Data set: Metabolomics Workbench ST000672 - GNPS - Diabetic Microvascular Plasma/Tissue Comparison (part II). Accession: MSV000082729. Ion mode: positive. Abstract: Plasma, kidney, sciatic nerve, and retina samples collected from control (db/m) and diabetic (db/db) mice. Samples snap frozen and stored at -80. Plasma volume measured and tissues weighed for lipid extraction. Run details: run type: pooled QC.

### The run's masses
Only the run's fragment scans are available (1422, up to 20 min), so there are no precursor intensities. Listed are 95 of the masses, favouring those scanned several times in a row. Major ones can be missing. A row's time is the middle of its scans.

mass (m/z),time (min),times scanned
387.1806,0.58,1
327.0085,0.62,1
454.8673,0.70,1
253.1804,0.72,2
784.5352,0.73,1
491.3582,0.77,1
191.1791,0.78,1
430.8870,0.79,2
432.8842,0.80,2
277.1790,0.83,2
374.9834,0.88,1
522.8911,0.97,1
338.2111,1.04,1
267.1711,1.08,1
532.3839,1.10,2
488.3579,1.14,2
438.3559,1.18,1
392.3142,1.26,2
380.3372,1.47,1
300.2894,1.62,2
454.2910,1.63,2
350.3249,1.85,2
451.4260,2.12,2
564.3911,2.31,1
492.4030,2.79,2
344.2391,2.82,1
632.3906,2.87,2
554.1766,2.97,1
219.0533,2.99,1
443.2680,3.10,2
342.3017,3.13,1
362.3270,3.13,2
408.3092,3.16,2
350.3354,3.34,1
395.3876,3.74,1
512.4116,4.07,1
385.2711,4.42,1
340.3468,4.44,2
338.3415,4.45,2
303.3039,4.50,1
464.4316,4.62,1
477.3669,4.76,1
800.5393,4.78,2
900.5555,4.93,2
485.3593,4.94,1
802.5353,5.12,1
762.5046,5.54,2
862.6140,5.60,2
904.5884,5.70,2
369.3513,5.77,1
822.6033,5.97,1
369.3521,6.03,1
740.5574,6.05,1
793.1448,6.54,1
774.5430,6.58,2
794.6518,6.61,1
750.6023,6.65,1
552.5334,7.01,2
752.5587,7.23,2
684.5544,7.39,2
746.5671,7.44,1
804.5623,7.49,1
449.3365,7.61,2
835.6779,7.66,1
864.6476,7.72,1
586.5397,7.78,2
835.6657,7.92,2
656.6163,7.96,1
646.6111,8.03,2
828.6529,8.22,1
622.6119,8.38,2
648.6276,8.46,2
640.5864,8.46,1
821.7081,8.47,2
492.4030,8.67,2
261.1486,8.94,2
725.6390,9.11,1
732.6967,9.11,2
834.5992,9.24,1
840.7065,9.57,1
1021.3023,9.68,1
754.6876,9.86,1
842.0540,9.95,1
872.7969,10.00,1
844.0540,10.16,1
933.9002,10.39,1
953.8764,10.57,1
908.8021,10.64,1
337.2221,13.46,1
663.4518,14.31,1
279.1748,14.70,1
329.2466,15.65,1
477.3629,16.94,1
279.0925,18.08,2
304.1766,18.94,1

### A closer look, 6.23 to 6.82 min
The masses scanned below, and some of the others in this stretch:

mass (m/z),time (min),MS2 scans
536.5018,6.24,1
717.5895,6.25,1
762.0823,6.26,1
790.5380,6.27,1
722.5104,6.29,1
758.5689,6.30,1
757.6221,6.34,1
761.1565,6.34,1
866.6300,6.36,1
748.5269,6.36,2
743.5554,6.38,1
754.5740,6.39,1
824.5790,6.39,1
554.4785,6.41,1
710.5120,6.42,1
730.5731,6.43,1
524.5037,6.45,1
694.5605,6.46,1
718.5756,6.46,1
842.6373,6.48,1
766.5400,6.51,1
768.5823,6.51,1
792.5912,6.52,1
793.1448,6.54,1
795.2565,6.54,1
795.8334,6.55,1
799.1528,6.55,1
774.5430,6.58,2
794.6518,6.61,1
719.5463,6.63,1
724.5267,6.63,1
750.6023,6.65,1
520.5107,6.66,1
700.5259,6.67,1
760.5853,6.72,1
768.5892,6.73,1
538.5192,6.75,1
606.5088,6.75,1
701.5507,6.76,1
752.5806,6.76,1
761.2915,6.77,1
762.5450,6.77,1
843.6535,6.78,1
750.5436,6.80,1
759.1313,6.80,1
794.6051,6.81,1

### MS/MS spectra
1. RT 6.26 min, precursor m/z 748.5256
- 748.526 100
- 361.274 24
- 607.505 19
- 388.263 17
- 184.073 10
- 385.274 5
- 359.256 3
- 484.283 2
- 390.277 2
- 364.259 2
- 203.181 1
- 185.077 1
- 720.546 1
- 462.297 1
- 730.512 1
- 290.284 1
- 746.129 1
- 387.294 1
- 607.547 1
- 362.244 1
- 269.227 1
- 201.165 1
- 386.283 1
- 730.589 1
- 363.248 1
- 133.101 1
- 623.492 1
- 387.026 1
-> The ion is C43H75NO7P+. (p = 1.00). Class: Glycerophospholipids.
Fragment ions:
184.073 = C5H15NO4P+
290.284 = C20H36N+
359.256 = C23H35O3+
361.274 = C23H37O3+
364.259 = C18H39NO4P+
390.277 = C20H41NO4P+
462.297 = C23H45NO6P+
484.283 = C25H43NO6P+
748.526 = precursor

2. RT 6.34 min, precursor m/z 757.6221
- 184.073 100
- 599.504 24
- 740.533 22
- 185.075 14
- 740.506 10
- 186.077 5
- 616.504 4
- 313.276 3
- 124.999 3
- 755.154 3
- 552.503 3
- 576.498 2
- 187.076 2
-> Fragments are those of a sphingomyelin. Mass fits SM 38:2;O2, C43H85N2O6P, as [M+H]+. Sum composition; the individual chains are not resolved.
Fragment ions:
184.073 = C5H15NO4P+
616.504 = C35H71NO5P+

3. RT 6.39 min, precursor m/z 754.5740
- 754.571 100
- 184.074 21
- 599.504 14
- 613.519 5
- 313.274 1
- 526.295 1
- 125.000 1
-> Best ion formula, uncertain: C43H81NO7P+. (p = 0.82). Class: Glycerophospholipids.
Fragment ions:
184.074 = C5H15NO4P+
313.274 = C19H37O3+
599.504 = C39H67O4+
613.519 = C40H69O4+
754.571 = precursor

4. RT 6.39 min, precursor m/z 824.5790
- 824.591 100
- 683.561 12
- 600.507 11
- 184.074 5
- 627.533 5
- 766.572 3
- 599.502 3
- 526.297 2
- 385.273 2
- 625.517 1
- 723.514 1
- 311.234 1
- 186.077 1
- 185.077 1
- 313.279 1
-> Best ion formula, uncertain: C46H83NO9P+. This spectrum alone may not be enough to confirm it. (p = 0.72).
Fragment ions:
184.074 = C5H15NO4P+
311.234 = C15H36O4P+
526.297 = C27H45NO7P+
599.502 = C39H67O4+
627.533 = C41H71O4+
683.561 = C44H75O5+
723.514 = C45H72O5P+
766.572 = C44H81NO7P+ (C2H2O2 lost)

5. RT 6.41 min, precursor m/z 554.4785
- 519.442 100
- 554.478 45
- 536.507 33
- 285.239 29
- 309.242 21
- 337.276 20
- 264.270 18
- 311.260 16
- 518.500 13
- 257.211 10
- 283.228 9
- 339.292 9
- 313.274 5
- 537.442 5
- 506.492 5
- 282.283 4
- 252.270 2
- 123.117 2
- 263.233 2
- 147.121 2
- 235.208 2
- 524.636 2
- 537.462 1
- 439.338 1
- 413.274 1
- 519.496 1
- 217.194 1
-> Best ion formula, uncertain: C33H64NO5+.
Fragment ions:
257.211 = C15H29O3+
264.270 = C18H34N+
283.228 = C17H31O3+
309.242 = C19H33O3+
311.260 = C19H35O3+
313.274 = C19H37O3+
337.276 = C21H37O3+
339.292 = C21H39O3+
519.442 = C33H59O4+ (H2O + NH3 lost)
554.478 = precursor

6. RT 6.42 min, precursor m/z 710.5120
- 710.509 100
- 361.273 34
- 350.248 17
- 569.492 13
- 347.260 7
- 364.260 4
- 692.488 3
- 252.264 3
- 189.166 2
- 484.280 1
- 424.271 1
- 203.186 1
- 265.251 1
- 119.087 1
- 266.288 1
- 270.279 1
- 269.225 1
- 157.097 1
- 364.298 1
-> Best ion formula, uncertain: C40H73NO7P+.
Fragment ions:
347.260 = C22H35O3+
361.273 = C23H37O3+
364.260 = C18H39NO4P+
484.280 = C25H43NO6P+
569.492 = C38H65O3+
710.509 = precursor

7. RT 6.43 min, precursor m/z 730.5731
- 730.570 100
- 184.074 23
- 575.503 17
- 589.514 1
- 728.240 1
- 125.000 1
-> Best ion formula, uncertain: C41H81NO7P+. (p = 0.90). Class: Glycerophospholipids.
Fragment ions:
184.074 = C5H15NO4P+
575.503 = C37H67O4+
730.570 = precursor

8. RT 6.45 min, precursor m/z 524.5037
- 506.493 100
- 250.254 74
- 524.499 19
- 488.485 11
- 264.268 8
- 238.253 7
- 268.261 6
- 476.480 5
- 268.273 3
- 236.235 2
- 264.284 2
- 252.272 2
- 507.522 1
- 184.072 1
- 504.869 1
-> A weak lead: Cer 33:1;O2, C33H65NO3, [M+H]+. (p = 0.52).
Fragment ions:
238.253 = C16H32N+
250.254 = C17H32N+
264.268 = C18H34N+
476.480 = C32H62NO+ (CH4O2 lost)
488.485 = C33H62NO+ (2 H2O lost)
506.493 = C33H64NO2+ (H2O lost)
524.499 = precursor

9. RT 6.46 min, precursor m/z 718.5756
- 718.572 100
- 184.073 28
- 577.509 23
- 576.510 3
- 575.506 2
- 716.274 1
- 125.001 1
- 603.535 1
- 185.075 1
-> [M+H]+ of PC O-32:1, C40H80NO7P (rule-based lipid annotation).
Fragment ions:
184.073 = C5H15NO4P+
575.506 = C37H67O4+
576.510 = C33H71NO4P+
718.572 = precursor

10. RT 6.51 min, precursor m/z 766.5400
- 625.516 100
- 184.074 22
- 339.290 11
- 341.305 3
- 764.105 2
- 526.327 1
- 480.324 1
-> The ion is C43H77NO8P+.

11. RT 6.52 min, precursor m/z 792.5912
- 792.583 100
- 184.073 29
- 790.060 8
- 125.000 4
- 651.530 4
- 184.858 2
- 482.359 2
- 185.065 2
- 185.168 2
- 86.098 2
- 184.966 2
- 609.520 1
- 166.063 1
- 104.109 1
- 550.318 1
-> ether phosphatidylcholine; PC O-38:6; C46H82NO7P; [M+H]+. Only the total of carbons and double bonds is known.
Fragment ions:
125.000 = C2H6O4P+
184.073 = C5H15NO4P+
482.359 = C24H53NO6P+
792.583 = precursor

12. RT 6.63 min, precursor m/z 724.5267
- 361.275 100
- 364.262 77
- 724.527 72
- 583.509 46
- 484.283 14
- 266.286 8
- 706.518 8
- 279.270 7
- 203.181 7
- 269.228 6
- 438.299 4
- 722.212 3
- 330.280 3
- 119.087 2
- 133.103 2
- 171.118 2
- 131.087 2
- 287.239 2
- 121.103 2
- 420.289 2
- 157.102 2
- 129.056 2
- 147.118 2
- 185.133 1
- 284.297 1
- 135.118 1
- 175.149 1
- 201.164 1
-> A weak lead: PE O-36:5, C41H74NO7P, [M+H]+. (p = 0.59).
Fragment ions:
203.181 = C15H23+
266.286 = C18H36N+
269.228 = C20H29+
279.270 = C19H35O+
361.275 = C23H37O3+
438.299 = C21H45NO6P+
484.283 = C25H43NO6P+
583.509 = C39H67O3+
706.518 = C41H73NO6P+ (H2O lost)
724.527 = precursor

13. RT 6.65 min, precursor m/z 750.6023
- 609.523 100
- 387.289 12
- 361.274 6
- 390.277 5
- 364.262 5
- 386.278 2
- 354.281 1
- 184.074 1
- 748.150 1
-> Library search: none. Candidate ion formulas, none certain: C48H80NO5+ 0.36.

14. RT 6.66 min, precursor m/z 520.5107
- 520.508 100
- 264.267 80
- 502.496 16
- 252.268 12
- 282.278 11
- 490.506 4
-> Lipid: Cer 18:1;O2/16:0 (C34H67NO3, [M+H-H2O]+).
Fragment ions:
252.268 = C17H34N+
264.267 = C18H34N+
282.278 = C18H36NO+
502.496 = C34H64NO+ (H2O lost)
520.508 = precursor

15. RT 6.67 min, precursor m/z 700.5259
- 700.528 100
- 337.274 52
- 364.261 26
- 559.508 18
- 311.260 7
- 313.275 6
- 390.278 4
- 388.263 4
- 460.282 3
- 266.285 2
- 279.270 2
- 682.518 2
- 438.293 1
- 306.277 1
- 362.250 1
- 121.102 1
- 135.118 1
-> A weak lead: PE O-34:3, C39H74NO7P, [M+H]+. (p = 0.57).
Fragment ions:
266.285 = C18H36N+
279.270 = C19H35O+
311.260 = C19H35O3+
313.275 = C19H37O3+
337.274 = C21H37O3+
364.261 = C18H39NO4P+
388.263 = C20H39NO4P+
390.278 = C20H41NO4P+
460.282 = C23H43NO6P+
559.508 = C37H67O3+
700.528 = precursor

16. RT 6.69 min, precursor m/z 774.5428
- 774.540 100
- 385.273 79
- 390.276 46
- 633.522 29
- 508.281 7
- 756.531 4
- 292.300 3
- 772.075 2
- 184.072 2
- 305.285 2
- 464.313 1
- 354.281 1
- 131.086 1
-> C45H77NO7P+; most likely C45H76NO7P as [M+H]+. No structure assigned. (p = 1.00). Class: Glycerophospholipids.
Fragment ions:
292.300 = C20H38N+
390.276 = C20H41NO4P+
508.281 = C27H43NO6P+
756.531 = C45H75NO6P+ (H2O lost)
774.540 = precursor

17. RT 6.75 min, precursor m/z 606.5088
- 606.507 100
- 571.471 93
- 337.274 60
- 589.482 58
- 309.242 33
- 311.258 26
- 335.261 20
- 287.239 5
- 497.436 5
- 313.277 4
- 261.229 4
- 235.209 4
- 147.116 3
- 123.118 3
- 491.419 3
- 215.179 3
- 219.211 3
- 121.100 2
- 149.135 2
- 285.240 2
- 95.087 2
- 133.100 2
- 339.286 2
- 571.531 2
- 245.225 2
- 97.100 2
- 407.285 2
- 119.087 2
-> Lipid: DG 34:4 (C37H64O5, [M+NH4]+). Only the total of carbons and double bonds is known.
Fragment ions:
287.239 = C20H31O+
309.242 = C19H33O3+
311.258 = C19H35O3+
337.274 = C21H37O3+
497.436 = C34H57O2+
571.471 = C37H63O4+ (H2O + NH3 lost)
589.482 = C37H65O5+ (NH3 lost)
606.507 = precursor

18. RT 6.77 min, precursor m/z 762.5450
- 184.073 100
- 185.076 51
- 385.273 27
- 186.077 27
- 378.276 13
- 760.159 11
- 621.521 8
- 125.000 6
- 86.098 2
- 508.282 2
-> Best ion formula, uncertain: C44H77NO7P+. (p = 0.78). Class: Glycerophospholipids.
Fragment ions:
125.000 = C2H6O4P+
184.073 = C5H15NO4P+
378.276 = C19H41NO4P+

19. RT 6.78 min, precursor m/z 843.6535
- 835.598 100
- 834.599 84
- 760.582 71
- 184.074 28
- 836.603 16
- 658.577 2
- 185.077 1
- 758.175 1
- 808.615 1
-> Best ion formula, uncertain: C45H93N2NaO8P+. This ion alone may not settle the call. Much of the strong signal is not assigned to this ion.

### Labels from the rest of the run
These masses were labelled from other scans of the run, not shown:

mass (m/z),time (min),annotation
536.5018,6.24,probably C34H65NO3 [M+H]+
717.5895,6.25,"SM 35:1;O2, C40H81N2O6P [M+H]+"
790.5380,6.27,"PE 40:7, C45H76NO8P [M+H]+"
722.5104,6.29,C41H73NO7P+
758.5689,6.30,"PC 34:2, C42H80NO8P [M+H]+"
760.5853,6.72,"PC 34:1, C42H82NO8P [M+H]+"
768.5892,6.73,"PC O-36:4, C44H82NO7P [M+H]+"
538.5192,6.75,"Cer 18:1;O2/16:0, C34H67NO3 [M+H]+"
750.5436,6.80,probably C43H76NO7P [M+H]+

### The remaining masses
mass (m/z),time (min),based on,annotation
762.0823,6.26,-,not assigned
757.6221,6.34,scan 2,"SM 38:2;O2, C43H85N2O6P [M+H]+"
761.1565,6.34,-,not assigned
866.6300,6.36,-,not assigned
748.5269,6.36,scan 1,C43H75NO7P+
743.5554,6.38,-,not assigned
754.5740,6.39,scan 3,tentatively C43H81NO7P+
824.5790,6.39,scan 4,tentatively C46H83NO9P+
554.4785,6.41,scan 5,tentatively C33H64NO5+
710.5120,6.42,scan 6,tentatively C40H73NO7P+
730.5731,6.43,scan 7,tentatively C41H81NO7P+
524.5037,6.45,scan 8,"tentatively Cer 33:1;O2, C33H65NO3 [M+H]+"
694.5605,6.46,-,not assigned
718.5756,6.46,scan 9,"PC O-32:1, C40H80NO7P [M+H]+"
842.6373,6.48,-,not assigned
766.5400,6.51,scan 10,probably C43H77NO8P+
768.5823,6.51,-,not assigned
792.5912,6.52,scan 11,"PC O-38:6, C46H82NO7P [M+H]+"
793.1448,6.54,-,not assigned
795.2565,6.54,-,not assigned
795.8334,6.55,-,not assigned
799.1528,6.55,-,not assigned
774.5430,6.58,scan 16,probably C45H76NO7P [M+H]+
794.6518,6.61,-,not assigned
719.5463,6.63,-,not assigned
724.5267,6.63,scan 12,"tentatively PE O-36:5, C41H74NO7P [M+H]+"
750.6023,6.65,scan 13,not assigned
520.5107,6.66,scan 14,"Cer 18:1;O2/16:0, C34H67NO3 [M+H-H2O]+"
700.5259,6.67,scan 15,"tentatively PE O-34:3, C39H74NO7P [M+H]+"
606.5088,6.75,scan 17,"DG 34:4, C37H64O5 [M+NH4]+"
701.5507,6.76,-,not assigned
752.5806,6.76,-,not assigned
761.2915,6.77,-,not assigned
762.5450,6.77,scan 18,tentatively C44H77NO7P+
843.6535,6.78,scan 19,tentatively C45H93N2NaO8P+ (the spectrum may be mixed)
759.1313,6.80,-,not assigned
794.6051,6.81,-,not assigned